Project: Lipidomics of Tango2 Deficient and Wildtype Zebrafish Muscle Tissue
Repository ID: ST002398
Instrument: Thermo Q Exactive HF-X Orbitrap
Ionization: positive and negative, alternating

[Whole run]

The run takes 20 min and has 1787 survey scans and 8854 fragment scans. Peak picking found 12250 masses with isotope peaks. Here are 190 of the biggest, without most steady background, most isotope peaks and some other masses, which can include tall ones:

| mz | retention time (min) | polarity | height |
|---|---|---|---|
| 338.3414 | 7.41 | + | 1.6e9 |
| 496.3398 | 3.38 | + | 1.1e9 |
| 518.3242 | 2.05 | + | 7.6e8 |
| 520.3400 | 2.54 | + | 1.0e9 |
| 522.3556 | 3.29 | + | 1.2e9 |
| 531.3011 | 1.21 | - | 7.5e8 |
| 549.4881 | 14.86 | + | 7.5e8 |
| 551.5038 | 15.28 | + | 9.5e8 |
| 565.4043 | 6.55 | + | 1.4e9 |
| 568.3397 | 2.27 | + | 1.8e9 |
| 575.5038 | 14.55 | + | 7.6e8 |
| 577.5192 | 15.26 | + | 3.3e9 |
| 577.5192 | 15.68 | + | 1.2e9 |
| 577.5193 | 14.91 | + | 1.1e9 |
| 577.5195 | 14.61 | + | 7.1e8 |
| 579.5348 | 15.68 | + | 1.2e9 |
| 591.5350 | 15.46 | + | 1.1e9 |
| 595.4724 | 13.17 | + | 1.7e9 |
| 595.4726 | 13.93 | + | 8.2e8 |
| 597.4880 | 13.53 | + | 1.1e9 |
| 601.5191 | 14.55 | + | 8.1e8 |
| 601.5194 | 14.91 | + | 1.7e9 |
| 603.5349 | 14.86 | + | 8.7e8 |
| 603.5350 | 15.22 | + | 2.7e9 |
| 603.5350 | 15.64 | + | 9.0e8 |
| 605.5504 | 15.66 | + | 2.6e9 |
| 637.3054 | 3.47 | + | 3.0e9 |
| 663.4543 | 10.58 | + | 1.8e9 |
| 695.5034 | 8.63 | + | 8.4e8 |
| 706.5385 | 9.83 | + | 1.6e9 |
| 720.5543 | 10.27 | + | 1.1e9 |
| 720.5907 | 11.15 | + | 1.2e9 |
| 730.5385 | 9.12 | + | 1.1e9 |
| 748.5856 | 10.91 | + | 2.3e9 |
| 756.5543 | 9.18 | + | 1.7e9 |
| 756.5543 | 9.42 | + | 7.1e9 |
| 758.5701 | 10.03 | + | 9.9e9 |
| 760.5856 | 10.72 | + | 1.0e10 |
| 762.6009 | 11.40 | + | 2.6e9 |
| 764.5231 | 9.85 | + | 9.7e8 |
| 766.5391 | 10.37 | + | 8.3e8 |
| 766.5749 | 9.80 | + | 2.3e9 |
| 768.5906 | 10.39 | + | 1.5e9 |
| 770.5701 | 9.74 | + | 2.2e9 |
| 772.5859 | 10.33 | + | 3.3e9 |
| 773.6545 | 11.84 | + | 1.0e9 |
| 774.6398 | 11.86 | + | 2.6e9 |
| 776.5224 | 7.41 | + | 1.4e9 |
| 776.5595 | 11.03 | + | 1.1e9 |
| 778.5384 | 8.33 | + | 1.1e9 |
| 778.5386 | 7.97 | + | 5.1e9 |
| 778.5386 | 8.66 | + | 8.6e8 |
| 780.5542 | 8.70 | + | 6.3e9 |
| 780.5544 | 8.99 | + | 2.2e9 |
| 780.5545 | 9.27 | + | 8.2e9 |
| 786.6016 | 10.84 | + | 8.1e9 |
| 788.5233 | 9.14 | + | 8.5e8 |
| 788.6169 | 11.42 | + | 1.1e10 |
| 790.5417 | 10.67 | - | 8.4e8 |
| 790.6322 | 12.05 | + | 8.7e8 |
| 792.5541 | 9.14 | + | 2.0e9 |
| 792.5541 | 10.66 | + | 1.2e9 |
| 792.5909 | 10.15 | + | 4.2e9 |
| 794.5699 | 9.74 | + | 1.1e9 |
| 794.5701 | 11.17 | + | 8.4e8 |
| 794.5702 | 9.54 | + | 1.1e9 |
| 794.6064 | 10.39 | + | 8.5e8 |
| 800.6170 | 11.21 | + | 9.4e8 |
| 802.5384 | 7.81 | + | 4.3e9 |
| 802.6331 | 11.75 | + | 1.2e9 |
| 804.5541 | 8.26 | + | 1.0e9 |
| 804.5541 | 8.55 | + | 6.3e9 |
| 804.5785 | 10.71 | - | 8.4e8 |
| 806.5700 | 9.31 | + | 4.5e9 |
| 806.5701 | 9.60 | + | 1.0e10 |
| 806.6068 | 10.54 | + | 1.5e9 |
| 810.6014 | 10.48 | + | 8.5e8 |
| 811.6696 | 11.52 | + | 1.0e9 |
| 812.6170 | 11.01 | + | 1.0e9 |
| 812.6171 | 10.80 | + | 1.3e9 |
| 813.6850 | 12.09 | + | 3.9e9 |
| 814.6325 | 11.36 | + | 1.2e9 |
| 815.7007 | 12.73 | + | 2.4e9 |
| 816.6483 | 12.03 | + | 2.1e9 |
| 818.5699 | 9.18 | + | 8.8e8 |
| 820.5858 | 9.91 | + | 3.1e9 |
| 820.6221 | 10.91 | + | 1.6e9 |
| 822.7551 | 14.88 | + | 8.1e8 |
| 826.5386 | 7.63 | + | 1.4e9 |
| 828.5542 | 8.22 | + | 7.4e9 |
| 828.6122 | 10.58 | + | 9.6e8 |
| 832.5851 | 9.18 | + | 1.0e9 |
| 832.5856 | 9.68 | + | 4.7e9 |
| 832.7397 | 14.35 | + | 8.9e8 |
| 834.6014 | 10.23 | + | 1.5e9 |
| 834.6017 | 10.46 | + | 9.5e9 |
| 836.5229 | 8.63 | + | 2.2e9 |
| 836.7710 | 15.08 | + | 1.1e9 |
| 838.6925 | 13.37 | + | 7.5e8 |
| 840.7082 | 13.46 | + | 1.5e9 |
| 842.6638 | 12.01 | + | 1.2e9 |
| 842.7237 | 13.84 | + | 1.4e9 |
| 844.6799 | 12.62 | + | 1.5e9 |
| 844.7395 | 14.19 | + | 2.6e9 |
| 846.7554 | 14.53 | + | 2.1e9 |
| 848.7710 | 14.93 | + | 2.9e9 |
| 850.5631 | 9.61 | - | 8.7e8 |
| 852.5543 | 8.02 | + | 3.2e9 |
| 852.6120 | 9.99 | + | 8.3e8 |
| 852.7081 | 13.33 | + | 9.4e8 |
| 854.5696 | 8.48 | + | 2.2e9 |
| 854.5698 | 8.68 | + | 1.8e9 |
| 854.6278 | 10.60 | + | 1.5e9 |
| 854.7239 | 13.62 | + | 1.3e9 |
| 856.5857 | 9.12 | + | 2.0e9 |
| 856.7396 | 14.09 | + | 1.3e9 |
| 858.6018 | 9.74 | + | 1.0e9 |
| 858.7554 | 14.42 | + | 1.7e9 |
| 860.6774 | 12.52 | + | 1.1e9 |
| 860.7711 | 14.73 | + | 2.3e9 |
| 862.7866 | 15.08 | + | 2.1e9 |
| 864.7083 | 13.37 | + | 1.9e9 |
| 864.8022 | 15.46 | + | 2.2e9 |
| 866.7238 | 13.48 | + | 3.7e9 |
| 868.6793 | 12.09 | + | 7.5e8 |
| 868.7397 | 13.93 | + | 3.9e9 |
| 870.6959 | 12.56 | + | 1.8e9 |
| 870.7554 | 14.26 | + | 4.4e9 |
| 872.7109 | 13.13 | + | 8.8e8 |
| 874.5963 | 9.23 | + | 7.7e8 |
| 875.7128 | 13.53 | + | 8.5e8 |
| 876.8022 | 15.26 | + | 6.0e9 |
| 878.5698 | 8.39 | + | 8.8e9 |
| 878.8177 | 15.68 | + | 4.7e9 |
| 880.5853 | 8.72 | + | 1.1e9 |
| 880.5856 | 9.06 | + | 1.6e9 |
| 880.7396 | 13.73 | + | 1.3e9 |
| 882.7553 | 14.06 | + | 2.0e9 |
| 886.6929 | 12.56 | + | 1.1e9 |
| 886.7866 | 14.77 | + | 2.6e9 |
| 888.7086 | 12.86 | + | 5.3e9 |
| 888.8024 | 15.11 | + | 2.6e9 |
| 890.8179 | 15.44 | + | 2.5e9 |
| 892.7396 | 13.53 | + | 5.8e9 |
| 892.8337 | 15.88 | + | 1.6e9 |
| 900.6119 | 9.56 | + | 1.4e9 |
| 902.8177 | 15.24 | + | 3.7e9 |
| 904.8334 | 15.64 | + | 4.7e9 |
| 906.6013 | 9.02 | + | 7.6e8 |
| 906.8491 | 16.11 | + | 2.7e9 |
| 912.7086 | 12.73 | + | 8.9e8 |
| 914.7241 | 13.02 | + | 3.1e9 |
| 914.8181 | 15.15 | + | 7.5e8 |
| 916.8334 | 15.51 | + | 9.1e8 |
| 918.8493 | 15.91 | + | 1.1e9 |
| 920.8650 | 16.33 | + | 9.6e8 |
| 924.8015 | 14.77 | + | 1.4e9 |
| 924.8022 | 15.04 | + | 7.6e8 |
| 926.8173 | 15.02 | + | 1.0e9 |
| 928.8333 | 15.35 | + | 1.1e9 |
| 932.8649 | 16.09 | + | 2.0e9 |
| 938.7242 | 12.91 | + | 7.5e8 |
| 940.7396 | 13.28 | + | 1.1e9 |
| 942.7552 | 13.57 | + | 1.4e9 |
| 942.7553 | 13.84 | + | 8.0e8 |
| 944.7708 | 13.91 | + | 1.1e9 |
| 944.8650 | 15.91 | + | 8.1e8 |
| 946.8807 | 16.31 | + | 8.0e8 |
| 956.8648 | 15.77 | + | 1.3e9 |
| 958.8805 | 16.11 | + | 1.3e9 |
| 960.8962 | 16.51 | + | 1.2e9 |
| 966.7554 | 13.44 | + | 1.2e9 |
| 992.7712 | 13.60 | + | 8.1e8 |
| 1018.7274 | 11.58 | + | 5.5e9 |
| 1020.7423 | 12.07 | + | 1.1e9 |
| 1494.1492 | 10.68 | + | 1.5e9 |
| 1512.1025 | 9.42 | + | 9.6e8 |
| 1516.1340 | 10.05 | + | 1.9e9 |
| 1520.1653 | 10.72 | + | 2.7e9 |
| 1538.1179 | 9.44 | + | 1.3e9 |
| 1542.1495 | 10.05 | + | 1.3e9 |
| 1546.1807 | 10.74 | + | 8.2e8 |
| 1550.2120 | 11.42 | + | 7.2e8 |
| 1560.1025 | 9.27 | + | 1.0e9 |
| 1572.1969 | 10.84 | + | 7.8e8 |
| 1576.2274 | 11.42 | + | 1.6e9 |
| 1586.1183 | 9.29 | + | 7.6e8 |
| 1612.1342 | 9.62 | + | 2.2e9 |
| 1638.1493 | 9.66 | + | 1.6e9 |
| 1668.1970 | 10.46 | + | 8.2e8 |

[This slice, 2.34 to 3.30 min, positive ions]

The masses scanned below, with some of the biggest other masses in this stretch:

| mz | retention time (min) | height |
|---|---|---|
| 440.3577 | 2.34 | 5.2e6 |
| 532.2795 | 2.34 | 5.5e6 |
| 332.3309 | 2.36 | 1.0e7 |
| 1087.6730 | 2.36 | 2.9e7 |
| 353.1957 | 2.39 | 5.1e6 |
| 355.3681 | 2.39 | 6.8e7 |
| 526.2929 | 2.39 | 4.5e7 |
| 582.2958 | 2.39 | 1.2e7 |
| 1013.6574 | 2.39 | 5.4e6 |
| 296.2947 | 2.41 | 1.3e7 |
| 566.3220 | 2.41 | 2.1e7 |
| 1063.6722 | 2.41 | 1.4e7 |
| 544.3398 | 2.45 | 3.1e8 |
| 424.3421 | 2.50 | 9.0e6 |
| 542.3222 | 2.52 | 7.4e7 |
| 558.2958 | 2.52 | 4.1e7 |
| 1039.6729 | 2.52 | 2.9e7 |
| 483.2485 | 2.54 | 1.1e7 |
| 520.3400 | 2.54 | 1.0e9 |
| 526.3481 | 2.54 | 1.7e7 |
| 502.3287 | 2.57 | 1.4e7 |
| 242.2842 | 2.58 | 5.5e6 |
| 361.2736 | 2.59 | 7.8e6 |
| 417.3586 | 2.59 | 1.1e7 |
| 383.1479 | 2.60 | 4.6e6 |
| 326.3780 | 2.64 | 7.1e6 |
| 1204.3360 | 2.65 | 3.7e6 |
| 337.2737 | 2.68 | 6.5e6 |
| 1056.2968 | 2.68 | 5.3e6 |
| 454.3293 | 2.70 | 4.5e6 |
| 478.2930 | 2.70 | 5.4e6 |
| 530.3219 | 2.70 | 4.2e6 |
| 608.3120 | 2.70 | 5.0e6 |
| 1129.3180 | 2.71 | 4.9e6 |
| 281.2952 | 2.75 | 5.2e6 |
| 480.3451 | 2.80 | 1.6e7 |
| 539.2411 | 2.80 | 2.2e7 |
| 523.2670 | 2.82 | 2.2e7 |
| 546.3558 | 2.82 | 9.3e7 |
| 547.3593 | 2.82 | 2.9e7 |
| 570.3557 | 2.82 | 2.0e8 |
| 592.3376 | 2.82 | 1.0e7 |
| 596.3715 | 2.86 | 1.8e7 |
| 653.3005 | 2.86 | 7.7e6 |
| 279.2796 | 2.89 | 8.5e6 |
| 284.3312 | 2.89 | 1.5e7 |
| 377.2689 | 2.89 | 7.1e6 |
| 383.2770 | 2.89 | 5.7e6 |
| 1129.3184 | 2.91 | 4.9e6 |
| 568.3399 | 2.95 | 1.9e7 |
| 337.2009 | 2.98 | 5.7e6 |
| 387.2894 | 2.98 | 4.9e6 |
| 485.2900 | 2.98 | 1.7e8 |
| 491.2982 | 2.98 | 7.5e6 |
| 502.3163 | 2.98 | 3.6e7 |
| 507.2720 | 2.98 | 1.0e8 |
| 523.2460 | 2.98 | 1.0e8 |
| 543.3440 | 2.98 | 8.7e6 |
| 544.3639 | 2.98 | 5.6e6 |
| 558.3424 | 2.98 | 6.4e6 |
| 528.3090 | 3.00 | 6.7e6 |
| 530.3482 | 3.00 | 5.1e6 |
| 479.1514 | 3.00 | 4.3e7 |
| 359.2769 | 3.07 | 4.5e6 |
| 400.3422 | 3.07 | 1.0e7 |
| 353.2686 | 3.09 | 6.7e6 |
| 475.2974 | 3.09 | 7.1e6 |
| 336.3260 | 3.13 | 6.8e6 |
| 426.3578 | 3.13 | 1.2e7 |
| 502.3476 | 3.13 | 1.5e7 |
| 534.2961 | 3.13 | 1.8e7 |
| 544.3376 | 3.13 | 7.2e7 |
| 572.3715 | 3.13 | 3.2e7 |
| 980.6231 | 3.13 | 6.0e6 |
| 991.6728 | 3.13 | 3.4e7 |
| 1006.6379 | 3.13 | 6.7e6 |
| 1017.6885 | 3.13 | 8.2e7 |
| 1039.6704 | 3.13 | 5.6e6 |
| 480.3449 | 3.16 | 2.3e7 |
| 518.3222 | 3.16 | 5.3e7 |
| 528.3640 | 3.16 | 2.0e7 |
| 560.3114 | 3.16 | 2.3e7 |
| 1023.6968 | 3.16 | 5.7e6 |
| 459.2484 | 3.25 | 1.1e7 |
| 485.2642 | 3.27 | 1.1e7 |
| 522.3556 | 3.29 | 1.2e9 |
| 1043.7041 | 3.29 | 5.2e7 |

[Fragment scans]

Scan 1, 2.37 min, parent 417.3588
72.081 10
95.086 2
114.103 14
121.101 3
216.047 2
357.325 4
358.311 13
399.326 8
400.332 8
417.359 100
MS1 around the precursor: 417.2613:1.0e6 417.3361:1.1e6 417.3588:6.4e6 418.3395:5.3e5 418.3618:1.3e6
C25H45N4O+; most likely C25H44N4O as [M+H]+. No structure assigned. Confidence 0.89.
Assigned peaks: 72.081 = C4H10N+; 95.086 = C7H11+; 114.103 = C5H12N3+; 121.101 = C9H13+; 358.311 = C22H38N4+•; 399.326 = C25H41N3O+•; 417.359 = C25H45N4O+ precursor

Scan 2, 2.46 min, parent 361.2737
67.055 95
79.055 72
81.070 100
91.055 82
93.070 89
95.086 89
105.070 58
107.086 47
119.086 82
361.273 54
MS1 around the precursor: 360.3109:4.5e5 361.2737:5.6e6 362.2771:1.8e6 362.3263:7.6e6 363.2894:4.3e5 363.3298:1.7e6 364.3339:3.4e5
Composition C23H37O3+; not identified further. Confidence 1.00.
Assigned peaks: 67.055 = C5H7+; 79.055 = C6H7+; 81.070 = C6H9+; 91.055 = C7H7+; 93.070 = C7H9+; 95.086 = C7H11+; 105.070 = C8H9+; 107.086 = C8H11+; 119.086 = C9H11+; 361.273 = C23H37O3+ precursor

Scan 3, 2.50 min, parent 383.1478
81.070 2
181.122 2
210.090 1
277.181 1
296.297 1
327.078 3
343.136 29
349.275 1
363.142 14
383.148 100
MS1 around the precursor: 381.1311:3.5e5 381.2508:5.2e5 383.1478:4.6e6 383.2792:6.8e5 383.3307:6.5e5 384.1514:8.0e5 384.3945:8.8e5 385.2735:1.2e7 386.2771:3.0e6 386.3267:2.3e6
Neutral losses: HF to 363.142. Small ions: 81.070 C6H9+. No formula scored well. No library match.

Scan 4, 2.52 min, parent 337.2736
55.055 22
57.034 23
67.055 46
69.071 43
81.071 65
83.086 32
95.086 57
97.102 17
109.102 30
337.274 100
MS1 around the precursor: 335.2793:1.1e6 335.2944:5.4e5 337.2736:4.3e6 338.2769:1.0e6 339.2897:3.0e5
Composition C21H37O3+; not identified further. Confidence 1.00.
Assigned peaks: 55.055 = C4H7+; 57.034 = C3H5O+; 67.055 = C5H7+; 69.071 = C5H9+; 81.071 = C6H9+; 83.086 = C6H11+; 95.086 = C7H11+; 97.102 = C7H13+; 109.102 = C8H13+; 337.274 = C21H37O3+ precursor

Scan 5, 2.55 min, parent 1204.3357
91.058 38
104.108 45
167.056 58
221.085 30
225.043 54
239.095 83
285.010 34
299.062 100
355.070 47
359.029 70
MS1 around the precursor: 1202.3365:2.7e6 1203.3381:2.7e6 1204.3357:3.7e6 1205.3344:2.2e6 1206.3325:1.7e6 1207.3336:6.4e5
Small ions: 104.108 C5H14NO+. Possible markers: 104.108 (choline). No formula scored well. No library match.

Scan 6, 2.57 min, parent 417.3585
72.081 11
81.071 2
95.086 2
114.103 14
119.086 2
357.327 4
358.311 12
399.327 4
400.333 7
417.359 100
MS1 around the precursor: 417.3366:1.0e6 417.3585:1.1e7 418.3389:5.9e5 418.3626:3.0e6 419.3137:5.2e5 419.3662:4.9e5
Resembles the [M+H]+ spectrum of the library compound (CCCCCCCCCCCCCC(=O)NCCCCN=C(N)N, m/z 341.3275); the precursor differs by +C6H4. So [M+H]+ of C25H44N4O. The link is tentative.
Assigned peaks: 72.081 = C4H10N+; 81.071 = C6H9+; 95.086 = C7H11+; 114.103 = C5H12N3+; 357.327 = C24H41N2+ (CH4N2O lost); 400.333 = C25H42N3O+ (NH3 lost); 417.359 = C25H45N4O+ precursor

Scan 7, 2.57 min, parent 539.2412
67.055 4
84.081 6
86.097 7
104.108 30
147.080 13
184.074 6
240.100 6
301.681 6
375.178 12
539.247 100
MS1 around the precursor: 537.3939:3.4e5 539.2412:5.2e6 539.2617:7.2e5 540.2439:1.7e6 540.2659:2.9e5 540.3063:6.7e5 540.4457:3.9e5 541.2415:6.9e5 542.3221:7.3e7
Small ions: 104.108 C5H14NO+, 86.097 C5H12N+, 84.081 C5H10N+, 67.055 C5H7+. Possible markers: 104.108 (choline), 84.081 (lysine or pipecolate immonium). No formula scored well. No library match.

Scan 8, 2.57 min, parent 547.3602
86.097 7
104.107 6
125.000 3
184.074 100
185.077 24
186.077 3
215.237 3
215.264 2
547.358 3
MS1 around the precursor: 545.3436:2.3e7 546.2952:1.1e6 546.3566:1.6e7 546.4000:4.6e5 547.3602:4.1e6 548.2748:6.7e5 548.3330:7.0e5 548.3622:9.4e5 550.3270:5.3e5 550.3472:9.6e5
A weak lead: LPC 20:3, C28H52NO7P, [M+H]+. What was isolated is the M+1 isotope of that ion. Confidence 0.59.

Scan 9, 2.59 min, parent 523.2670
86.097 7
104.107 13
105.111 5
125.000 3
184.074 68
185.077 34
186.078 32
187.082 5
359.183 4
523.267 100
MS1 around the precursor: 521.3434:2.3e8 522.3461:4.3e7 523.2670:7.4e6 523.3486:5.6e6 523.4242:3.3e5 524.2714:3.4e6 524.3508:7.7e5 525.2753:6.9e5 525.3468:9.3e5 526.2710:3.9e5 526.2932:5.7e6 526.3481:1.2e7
Small ions: 104.107 C5H14NO+, 86.097 C5H12N+. Possible markers: 104.107 (choline). No formula scored well. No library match.

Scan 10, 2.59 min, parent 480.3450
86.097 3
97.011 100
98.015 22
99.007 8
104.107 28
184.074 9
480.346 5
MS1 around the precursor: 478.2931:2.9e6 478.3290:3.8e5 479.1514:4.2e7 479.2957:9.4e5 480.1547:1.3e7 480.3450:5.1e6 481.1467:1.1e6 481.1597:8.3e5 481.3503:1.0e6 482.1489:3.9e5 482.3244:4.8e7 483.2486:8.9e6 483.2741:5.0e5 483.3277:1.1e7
Best ion formula, uncertain: C24H51NO6P+. Some main peaks are unassigned, so the spectrum may be mixed. The spectrum may be mixed.

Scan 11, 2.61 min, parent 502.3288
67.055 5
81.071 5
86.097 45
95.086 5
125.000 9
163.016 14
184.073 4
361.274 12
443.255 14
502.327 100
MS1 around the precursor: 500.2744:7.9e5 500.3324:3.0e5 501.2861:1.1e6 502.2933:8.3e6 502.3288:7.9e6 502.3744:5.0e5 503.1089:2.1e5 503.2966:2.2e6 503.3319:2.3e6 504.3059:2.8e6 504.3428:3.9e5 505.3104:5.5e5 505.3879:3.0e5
Small ions: 95.086 C7H11+, 86.097 C5H12N+, 81.071 C6H9+, 67.055 C5H7+. Candidate ion formulas, none certain: C24H50NNaO6P+, score 0.10. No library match. The spectrum may be mixed.

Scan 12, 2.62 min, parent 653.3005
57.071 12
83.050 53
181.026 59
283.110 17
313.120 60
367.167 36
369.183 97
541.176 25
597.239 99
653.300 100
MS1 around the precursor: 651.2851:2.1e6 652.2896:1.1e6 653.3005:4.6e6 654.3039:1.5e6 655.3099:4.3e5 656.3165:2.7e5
Best ion formula, uncertain: C33H51O9P2+. Confidence 0.58.
Assigned peaks: 57.071 = C4H9+; 83.050 = C5H7O+; 181.026 = C5H10O5P+; 283.110 = C14H20O4P+; 313.120 = C15H22O5P+; 369.183 = C19H30O5P+; 541.176 = C25H35O9P2+ (C8H16 lost); 597.239 = C29H43O9P2+ (C4H8 lost); 653.300 = C33H51O9P2+ precursor

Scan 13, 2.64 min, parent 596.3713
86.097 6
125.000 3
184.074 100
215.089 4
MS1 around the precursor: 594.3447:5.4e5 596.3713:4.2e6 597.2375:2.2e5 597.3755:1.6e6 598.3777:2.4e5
A weak lead: LPC 24:6, C32H54NO7P, [M+H]+. Confidence 0.56.
Assigned peaks: 86.097 = C5H12N+; 184.074 = C5H15NO4P+

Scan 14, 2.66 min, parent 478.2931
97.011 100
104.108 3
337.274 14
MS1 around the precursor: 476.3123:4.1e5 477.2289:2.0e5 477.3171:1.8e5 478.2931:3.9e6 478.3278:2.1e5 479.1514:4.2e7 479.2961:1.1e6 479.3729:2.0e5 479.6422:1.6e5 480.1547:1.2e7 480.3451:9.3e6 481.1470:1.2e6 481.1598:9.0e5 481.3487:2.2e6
Composition C23H45NO7P+; not identified further. A better scan would help confirm this. Some main peaks are unassigned, so the spectrum may be mixed.

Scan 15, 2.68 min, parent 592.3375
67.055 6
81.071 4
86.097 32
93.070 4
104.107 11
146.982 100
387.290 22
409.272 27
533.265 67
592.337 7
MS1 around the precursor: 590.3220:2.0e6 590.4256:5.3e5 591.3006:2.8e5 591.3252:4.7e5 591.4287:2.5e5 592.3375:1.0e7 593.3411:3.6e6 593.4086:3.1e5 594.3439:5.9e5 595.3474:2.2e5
Likely the lipid LPC 22:5 (C30H52NO7P, [M+Na]+). Confidence 0.81.
Assigned peaks: 67.055 = C5H7+; 81.071 = C6H9+; 86.097 = C5H12N+; 93.070 = C7H9+; 104.107 = C5H14NO+; 146.982 = C2H5NaO4P+; 387.290 = C23H40NaO3+; 533.265 = C27H43NaO7P+ (C3H9N lost); 592.337 = C30H52NNaO7P+ precursor

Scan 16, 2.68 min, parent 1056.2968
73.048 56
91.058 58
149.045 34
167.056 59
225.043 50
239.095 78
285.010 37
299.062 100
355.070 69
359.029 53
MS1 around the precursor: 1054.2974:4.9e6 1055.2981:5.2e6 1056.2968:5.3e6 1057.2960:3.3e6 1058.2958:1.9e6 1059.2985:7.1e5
Small ions: 149.045 C5H9O5+. No formula scored well. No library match.

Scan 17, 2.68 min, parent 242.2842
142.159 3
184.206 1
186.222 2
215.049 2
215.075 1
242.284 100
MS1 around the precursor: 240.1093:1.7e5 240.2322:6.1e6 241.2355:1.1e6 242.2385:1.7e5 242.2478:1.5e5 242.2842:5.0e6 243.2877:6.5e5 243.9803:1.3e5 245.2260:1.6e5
[M]+ of C16H36N, probably Tetrabutylammonium, CCCC[N+](CCCC)(CCCC)CCCC. Confidence 0.75. Likely class: Organonitrogen compounds.
Possible structures for C16H36N [M]+ (probability): 0.75 Tetrabutylammonium, CCCC[N+](CCCC)(CCCC)CCCC; 0.25 none of these
Assigned peaks: 142.159 = C9H20N+ (C7H16 lost); 184.206 = C12H26N+ (C4H10 lost); 186.222 = C12H28N+ (C4H8 lost); 242.284 = C16H36N+ precursor

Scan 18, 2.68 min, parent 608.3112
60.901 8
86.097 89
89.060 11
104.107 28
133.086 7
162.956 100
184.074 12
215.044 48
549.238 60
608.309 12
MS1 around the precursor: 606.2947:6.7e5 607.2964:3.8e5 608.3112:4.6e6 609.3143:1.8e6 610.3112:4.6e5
A weak lead: LPC 22:5, C30H52NO7P, [M+K]+. Confidence 0.56.
Assigned peaks: 86.097 = C5H12N+; 104.107 = C5H14NO+; 162.956 = C2H5KO4P+; 549.238 = C27H43KO7P+ (C3H9N lost); 608.309 = C30H52KNO7P+ precursor

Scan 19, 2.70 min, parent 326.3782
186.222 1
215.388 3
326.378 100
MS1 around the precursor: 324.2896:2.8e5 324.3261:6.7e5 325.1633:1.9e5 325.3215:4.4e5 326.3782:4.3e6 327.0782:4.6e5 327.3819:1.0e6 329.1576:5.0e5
Composition C22H48N+; not identified further. A better scan would help confirm this.

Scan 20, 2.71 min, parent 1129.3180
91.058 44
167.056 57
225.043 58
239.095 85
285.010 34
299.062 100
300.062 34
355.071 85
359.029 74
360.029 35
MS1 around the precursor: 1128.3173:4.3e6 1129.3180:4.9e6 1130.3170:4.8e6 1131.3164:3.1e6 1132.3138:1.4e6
No formula scored well. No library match.

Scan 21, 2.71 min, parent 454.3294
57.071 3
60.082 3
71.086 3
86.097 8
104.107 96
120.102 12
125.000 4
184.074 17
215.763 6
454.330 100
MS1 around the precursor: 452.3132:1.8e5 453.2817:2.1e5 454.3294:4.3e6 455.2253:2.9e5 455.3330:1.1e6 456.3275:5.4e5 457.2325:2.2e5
Likely the lipid LPC O-14:0 (C22H48NO6P, [M+H]+). Confidence 0.79.
Assigned peaks: 86.097 = C5H12N+; 104.107 = C5H14NO+; 120.102 = C5H14NO2+; 125.000 = C2H6O4P+; 184.074 = C5H15NO4P+; 454.330 = C22H49NO6P+ precursor

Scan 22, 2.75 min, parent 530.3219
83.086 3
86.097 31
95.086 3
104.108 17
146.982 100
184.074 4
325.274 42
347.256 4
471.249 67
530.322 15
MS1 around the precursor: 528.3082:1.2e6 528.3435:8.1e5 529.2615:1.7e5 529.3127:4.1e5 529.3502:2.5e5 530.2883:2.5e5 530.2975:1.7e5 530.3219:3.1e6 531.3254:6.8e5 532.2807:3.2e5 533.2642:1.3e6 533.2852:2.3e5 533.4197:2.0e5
Lipid LPC 17:1 (C25H50NO7P, [M+Na]+); chains and positions are not fixed. Confidence 0.91.
Assigned peaks: 86.097 = C5H12N+; 104.108 = C5H14NO+; 146.982 = C2H5NaO4P+; 325.274 = C20H37O3+; 347.256 = C20H36NaO3+ (C5H14NO4P lost); 471.249 = C22H41NaO7P+ (C3H9N lost); 530.322 = C25H50NNaO7P+ precursor

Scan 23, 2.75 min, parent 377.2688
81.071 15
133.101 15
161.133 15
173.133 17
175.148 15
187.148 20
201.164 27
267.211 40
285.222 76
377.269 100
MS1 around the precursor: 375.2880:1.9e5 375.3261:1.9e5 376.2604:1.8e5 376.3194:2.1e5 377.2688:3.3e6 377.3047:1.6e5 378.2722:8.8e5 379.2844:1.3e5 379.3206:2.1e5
Likely the lipid MG 20:5 (C23H36O4, [M+H]+). Confidence 0.80.
Assigned peaks: 81.071 = C6H9+; 133.101 = C10H13+; 161.133 = C12H17+; 173.133 = C13H17+; 175.148 = C13H19+; 187.148 = C14H19+ (C9H18O4 lost); 201.164 = C15H21+ (C8H16O4 lost); 285.222 = C20H29O+ (C3H8O3 lost); 377.269 = C23H37O4+ precursor

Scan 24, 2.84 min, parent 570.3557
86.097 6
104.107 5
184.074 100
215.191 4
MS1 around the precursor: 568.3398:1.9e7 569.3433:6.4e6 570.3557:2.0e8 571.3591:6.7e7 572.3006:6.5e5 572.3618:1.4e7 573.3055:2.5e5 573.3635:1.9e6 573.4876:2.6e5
Appears at about the same time as scan 15, and together they fit one molecule, C30H52NO7P, as [M+Na]+ there and [M+H]+ here. lysophosphatidylcholine; LPC 22:5; C30H52NO7P; [M+H]+.
Assigned peaks: 86.097 = C5H12N+; 104.107 = C5H14NO+; 184.074 = C5H15NO4P+

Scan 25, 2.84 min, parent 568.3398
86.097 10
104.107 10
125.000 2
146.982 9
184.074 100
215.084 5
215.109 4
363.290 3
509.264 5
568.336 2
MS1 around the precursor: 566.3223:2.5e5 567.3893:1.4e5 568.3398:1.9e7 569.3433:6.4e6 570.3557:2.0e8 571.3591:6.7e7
Likely the lipid LPC 22:6 (C30H50NO7P, [M+H]+). Confidence 0.83.
Assigned peaks: 86.097 = C5H12N+; 104.107 = C5H14NO+; 184.074 = C5H15NO4P+; 215.084 = C10H16O3P+; 568.336 = C30H51NO7P+ precursor

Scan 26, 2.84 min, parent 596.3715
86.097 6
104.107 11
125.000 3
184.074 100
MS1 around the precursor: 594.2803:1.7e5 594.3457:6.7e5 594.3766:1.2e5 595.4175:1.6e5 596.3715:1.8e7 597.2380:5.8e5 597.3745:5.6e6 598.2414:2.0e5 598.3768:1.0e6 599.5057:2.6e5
[M+H]+ of LPC 24:6, C32H54NO7P (rule-based lipid annotation). Double-bond position and branching are not determined.
Assigned peaks: 86.097 = C5H12N+; 104.107 = C5H14NO+; 184.074 = C5H15NO4P+

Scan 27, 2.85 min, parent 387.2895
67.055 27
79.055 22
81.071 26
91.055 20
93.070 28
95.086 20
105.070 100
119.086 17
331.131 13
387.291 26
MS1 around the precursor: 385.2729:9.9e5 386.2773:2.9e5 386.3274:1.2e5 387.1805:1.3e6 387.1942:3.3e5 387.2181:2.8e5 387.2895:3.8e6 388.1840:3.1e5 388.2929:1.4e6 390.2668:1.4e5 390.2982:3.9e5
Composition C25H39O3+; not identified further. Confidence 1.00.
Assigned peaks: 67.055 = C5H7+; 79.055 = C6H7+; 81.071 = C6H9+; 91.055 = C7H7+; 93.070 = C7H9+; 95.086 = C7H11+; 105.070 = C8H9+; 119.086 = C9H11+; 387.291 = C25H39O3+ precursor

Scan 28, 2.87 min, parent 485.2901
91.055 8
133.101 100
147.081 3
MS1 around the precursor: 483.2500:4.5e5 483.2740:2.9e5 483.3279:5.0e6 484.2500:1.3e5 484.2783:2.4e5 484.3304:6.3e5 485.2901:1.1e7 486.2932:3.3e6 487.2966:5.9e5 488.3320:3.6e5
[M+H]+ of C29H40O6, probably CCCc1ccc(C2OC(C(O)CO)C3OC(c4ccc(CCC)cc4)OC(CCC)C3O2)cc1. Confidence 0.82. Likely class: Benzene and substituted derivatives.
Possible structures for C29H40O6 [M+H]+ (probability): 0.82 CCCc1ccc(C2OC(C(O)CO)C3OC(c4ccc(CCC)cc4)OC(CCC)C3O2)cc1; 0.18 none of these
Assigned peaks: 91.055 = C7H7+ benzyl/tropylium; 133.101 = C10H13+

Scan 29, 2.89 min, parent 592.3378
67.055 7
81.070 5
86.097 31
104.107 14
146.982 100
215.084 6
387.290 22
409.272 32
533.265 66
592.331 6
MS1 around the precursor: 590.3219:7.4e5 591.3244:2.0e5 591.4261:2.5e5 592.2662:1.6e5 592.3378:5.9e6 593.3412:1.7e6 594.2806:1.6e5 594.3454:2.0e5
Likely the lipid LPC 22:5 (C30H52NO7P, [M+Na]+). Confidence 0.80.
Assigned peaks: 67.055 = C5H7+; 81.070 = C6H9+; 86.097 = C5H12N+; 104.107 = C5H14NO+; 146.982 = C2H5NaO4P+; 387.290 = C23H40NaO3+; 409.272 = C25H38NaO3+ (C5H14NO4P lost); 533.265 = C27H43NaO7P+ (C3H9N lost)

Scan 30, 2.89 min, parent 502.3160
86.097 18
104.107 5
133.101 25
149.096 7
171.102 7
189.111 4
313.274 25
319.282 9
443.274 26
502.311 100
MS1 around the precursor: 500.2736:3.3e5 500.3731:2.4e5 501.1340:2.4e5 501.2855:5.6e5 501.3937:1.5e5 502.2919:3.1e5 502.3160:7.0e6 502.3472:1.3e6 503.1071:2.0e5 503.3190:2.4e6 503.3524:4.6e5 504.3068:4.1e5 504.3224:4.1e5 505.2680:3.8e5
Elutes with scan 28, and the two masses fit one molecule, C29H40O6, as [M+H]+ there and [M+NH4]+ here. Without that clue: Small ions: 149.096 C10H13O+, 133.101 C10H13+, 86.097 C5H12N+. Possible markers: 86.097 (leucine or isoleucine immonium). No formula scored well. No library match.

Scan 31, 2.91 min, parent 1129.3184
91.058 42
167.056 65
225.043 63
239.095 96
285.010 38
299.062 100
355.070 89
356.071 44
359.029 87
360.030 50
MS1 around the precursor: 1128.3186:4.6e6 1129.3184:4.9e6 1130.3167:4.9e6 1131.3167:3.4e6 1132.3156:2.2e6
No formula scored well. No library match.

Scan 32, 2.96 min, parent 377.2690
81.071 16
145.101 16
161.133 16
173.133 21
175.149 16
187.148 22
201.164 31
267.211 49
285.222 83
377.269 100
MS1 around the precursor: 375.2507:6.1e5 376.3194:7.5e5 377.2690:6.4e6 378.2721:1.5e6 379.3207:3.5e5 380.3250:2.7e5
Composition C23H37O4+; not identified further. May be an in-source fragment. Confidence 1.00.
Assigned peaks: 81.071 = C6H9+; 145.101 = C11H13+; 161.133 = C12H17+; 173.133 = C13H17+; 175.149 = C13H19+; 187.148 = C14H19+ (C9H18O4 lost); 201.164 = C15H21+ (C8H16O4 lost); 267.211 = C20H27+; 285.222 = C20H29O+ (C3H8O3 lost); 377.269 = C23H37O4+ precursor

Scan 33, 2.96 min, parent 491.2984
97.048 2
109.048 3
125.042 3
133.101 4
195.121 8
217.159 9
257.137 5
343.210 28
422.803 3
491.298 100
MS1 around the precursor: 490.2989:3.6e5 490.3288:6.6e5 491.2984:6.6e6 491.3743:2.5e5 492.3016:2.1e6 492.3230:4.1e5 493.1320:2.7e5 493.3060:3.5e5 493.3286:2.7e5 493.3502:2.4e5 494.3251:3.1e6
Small ions: 133.101 C10H13+. No formula scored well. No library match.

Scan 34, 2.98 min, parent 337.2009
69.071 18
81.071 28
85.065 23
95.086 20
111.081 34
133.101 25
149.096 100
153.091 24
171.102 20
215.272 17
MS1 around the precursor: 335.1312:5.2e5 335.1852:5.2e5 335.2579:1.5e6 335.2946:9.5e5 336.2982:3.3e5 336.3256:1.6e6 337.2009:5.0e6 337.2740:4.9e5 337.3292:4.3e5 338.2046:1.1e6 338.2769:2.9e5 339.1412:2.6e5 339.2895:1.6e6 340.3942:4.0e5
Composition C19H29O5+; not identified further. May be an in-source fragment. Confidence 0.99.
Assigned peaks: 69.071 = C5H9+; 81.071 = C6H9+; 85.065 = C5H9O+; 95.086 = C7H11+; 111.081 = C7H11O+; 133.101 = C10H13+; 149.096 = C10H13O+ (C9H16O4 lost); 153.091 = C9H13O2+ (C10H16O3 lost); 171.102 = C9H15O3+ (C10H14O2 lost)

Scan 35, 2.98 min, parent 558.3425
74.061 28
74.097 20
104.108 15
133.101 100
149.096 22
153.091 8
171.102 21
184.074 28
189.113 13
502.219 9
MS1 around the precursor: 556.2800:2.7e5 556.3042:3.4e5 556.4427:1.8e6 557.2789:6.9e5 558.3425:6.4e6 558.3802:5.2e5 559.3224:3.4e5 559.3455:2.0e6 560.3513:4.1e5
Candidate ion formulas, none certain: C32H48NO7+, score 0.81. Assuming C32H48NO7+: peaks explained: 189.113 C9H17O4+, 171.102 C9H15O3+, 153.091 C9H13O2+, 149.096 C10H13O+, 133.101 C10H13+, 104.108 C5H14NO+, 74.097 C4H12N+, 74.061 C3H8NO+. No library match.

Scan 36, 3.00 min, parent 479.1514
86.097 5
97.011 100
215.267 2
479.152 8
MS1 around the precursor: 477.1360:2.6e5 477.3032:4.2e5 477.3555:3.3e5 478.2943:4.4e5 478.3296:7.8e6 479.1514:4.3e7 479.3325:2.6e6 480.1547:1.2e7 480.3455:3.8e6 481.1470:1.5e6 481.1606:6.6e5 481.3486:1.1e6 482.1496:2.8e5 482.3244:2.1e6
Candidate ion formulas, none certain: C26H24N4NaO2S+, score 0.12. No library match.

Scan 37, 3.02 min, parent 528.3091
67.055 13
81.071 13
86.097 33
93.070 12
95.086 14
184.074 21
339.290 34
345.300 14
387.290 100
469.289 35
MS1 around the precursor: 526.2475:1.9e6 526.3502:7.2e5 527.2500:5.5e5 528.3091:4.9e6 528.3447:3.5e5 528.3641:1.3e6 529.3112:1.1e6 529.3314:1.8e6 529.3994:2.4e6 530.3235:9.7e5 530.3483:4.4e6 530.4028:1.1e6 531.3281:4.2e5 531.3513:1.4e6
Best ion formula, uncertain: C27H47NO7P+. Confidence 0.77. Likely class: Glycerophospholipids.
Assigned peaks: 67.055 = C5H7+; 81.071 = C6H9+; 86.097 = C5H12N+; 93.070 = C7H9+; 95.086 = C7H11+; 184.074 = C5H15NO4P+; 339.290 = C21H39O3+ (C6H8NO4P lost); 387.290 = C25H39O3+ (C2H8NO4P lost)

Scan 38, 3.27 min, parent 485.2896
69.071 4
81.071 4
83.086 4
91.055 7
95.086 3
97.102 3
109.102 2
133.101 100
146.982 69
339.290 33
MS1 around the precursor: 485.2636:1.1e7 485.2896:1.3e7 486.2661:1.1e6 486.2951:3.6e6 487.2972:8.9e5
Composition C29H41O6+; not identified further. A better scan would help confirm this.

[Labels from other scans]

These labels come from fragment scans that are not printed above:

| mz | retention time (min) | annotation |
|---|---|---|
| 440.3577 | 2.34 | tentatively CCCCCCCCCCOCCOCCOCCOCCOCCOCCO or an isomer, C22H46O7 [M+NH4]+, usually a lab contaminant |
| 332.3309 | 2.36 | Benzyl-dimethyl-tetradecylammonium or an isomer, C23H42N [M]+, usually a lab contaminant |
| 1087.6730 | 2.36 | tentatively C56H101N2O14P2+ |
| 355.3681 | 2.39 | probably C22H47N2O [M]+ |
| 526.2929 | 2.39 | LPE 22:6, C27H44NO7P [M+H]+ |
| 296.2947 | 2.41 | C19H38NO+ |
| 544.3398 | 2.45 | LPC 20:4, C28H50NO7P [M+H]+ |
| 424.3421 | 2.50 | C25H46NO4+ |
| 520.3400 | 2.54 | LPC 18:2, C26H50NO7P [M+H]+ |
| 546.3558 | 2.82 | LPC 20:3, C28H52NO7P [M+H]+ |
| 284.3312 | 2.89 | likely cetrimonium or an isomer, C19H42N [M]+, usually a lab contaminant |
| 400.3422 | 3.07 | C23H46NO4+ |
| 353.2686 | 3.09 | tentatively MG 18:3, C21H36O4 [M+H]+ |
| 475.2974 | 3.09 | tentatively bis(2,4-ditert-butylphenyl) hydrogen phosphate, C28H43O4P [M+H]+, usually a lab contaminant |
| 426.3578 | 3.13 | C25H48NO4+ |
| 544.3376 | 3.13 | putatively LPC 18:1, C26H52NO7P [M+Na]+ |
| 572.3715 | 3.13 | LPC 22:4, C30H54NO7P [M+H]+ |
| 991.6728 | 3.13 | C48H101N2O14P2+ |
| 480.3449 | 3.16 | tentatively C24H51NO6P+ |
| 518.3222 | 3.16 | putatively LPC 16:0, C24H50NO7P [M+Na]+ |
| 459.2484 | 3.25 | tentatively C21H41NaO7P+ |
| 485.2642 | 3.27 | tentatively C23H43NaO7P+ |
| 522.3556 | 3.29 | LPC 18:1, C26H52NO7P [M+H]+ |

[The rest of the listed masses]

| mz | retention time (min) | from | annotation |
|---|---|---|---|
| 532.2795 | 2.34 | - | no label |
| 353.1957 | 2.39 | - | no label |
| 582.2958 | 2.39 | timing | probably [M+K]+ of the molecule that gives 544.3398 (LPC 20:4) |
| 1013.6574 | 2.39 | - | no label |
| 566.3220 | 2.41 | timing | probably [M+Na]+ of the molecule that gives 544.3398 (LPC 20:4) |
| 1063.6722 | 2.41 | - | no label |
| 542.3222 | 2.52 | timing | probably [M+Na]+ of the molecule that gives 520.3400 (LPC 18:2) |
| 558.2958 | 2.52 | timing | probably [M+K]+ of the molecule that gives 520.3400 (LPC 18:2) |
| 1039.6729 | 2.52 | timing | probably [2M+H]+ of the molecule that gives 520.3400 (LPC 18:2) |
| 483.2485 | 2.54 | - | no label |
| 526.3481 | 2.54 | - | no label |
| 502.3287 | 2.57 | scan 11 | no label |
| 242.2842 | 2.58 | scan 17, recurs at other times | likely Tetrabutylammonium, C16H36N [M]+, usually a lab contaminant (perhaps background, or a peak's tail) |
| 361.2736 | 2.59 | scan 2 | C23H37O3+ |
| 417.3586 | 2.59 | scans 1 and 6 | probably C25H44N4O [M+H]+ |
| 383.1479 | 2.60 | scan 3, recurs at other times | no label (perhaps background, or a peak's tail) |
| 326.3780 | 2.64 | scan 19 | probably C22H48N+ |
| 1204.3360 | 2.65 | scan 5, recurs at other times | no label (perhaps background, or a peak's tail) |
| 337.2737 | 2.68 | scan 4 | C21H37O3+ |
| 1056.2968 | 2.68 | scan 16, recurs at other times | no label (perhaps background, or a peak's tail) |
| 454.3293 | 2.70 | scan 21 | likely LPC O-14:0, C22H48NO6P [M+H]+ |
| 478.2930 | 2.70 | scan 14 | probably C23H45NO7P+ (the spectrum may be mixed) |
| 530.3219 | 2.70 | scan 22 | LPC 17:1, C25H50NO7P [M+Na]+ |
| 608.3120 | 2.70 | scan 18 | tentatively LPC 22:5, C30H52NO7P [M+K]+ |
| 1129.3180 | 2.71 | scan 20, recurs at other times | no label (perhaps background, or a peak's tail) |
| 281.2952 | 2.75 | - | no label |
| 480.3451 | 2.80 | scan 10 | tentatively C24H51NO6P+ (the spectrum may be mixed) |
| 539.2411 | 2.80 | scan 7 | no label |
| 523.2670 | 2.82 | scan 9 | no label |
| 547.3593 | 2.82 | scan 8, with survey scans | probably an isotope peak of 546.3558 |
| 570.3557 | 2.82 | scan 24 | LPC 22:5, C30H52NO7P [M+H]+ |
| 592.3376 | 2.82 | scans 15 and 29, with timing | probably [M+Na]+ of the molecule that gives 570.3557 (LPC 22:5) |
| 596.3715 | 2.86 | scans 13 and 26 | LPC 24:6, C32H54NO7P [M+H]+ |
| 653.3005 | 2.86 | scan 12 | tentatively C33H51O9P2+ |
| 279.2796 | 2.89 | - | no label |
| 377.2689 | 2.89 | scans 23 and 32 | likely MG 20:5, C23H36O4 [M+H]+ |
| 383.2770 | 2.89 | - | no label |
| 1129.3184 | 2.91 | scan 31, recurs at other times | no label (perhaps background, or a peak's tail) |
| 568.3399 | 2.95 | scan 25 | likely LPC 22:6, C30H50NO7P [M+H]+ |
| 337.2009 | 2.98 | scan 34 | C19H29O5+ |
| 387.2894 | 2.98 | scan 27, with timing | C25H39O3+, probably an in-source fragment of the molecule that gives 528.3090 (tentatively C27H47NO7P+) |
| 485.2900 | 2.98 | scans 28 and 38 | likely CCCc1ccc(C2OC(C(O)CO)C3OC(c4ccc(CCC)cc4)OC(CCC)C3O2)cc1, C29H40O6 [M+H]+ |
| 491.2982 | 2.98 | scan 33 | no label |
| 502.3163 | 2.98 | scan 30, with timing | probably [M+NH4]+ of the molecule that gives 485.2900 (C29H40O6) |
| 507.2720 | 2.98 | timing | probably [M+Na]+ of the molecule that gives 485.2900 (C29H40O6) |
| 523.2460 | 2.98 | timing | probably [M+K]+ of the molecule that gives 485.2900 (C29H40O6) |
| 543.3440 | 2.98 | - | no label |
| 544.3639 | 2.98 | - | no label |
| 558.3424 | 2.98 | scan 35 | no label |
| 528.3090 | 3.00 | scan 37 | tentatively C27H47NO7P+ |
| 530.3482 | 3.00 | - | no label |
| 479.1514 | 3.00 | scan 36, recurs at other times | no label (perhaps background, or a peak's tail) |
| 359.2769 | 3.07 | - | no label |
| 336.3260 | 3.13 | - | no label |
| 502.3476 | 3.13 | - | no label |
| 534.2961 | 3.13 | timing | probably [M+K]+ of the molecule that gives 518.3222 (putatively LPC 16:0) |
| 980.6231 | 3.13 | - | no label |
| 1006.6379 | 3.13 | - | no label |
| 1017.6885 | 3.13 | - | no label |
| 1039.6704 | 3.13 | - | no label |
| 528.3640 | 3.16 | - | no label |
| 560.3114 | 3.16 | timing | probably [M+K]+ of the molecule that gives 544.3376 (putatively LPC 18:1) |
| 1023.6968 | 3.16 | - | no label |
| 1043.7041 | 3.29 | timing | probably [2M+H]+ of the molecule that gives 522.3556 (LPC 18:1) |

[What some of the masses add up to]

- At 2.45 min, 3 masses probably come from one molecule, LPC 20:4 (C28H50NO7P): 544.3398 [M+H]+, 566.3220 [M+Na]+ and 582.2958 [M+K]+.
- At 2.54 min, 4 masses probably come from one molecule, LPC 18:2 (C26H50NO7P): 520.3400 [M+H]+, 542.3222 [M+Na]+, 558.2958 [M+K]+ and 1039.6729 [2M+H]+.
- At 2.82 min, 2 masses probably come from one molecule, LPC 22:5 (C30H52NO7P): 570.3557 [M+H]+ and 592.3376 [M+Na]+.
- At 2.98 min, 4 masses probably come from one molecule, likely CCCc1ccc(C2OC(C(O)CO)C3OC(c4ccc(CCC)cc4)OC(CCC)C3O2)cc1 (C29H40O6): 485.2900 [M+H]+, 507.2720 [M+Na]+, 502.3163 [M+NH4]+ and 523.2460 [M+K]+.
- At 3.13 min, 2 masses probably come from one molecule, putatively LPC 18:1 (C26H52NO7P): 544.3376 [M+Na]+ and 560.3114 [M+K]+.
- At 3.16 min, 2 masses probably come from one molecule, putatively LPC 16:0 (C24H50NO7P): 518.3222 [M+Na]+ and 534.2961 [M+K]+.
- At 3.29 min, 2 masses probably come from one molecule, LPC 18:1 (C26H52NO7P): 522.3556 [M+H]+ and 1043.7041 [2M+H]+.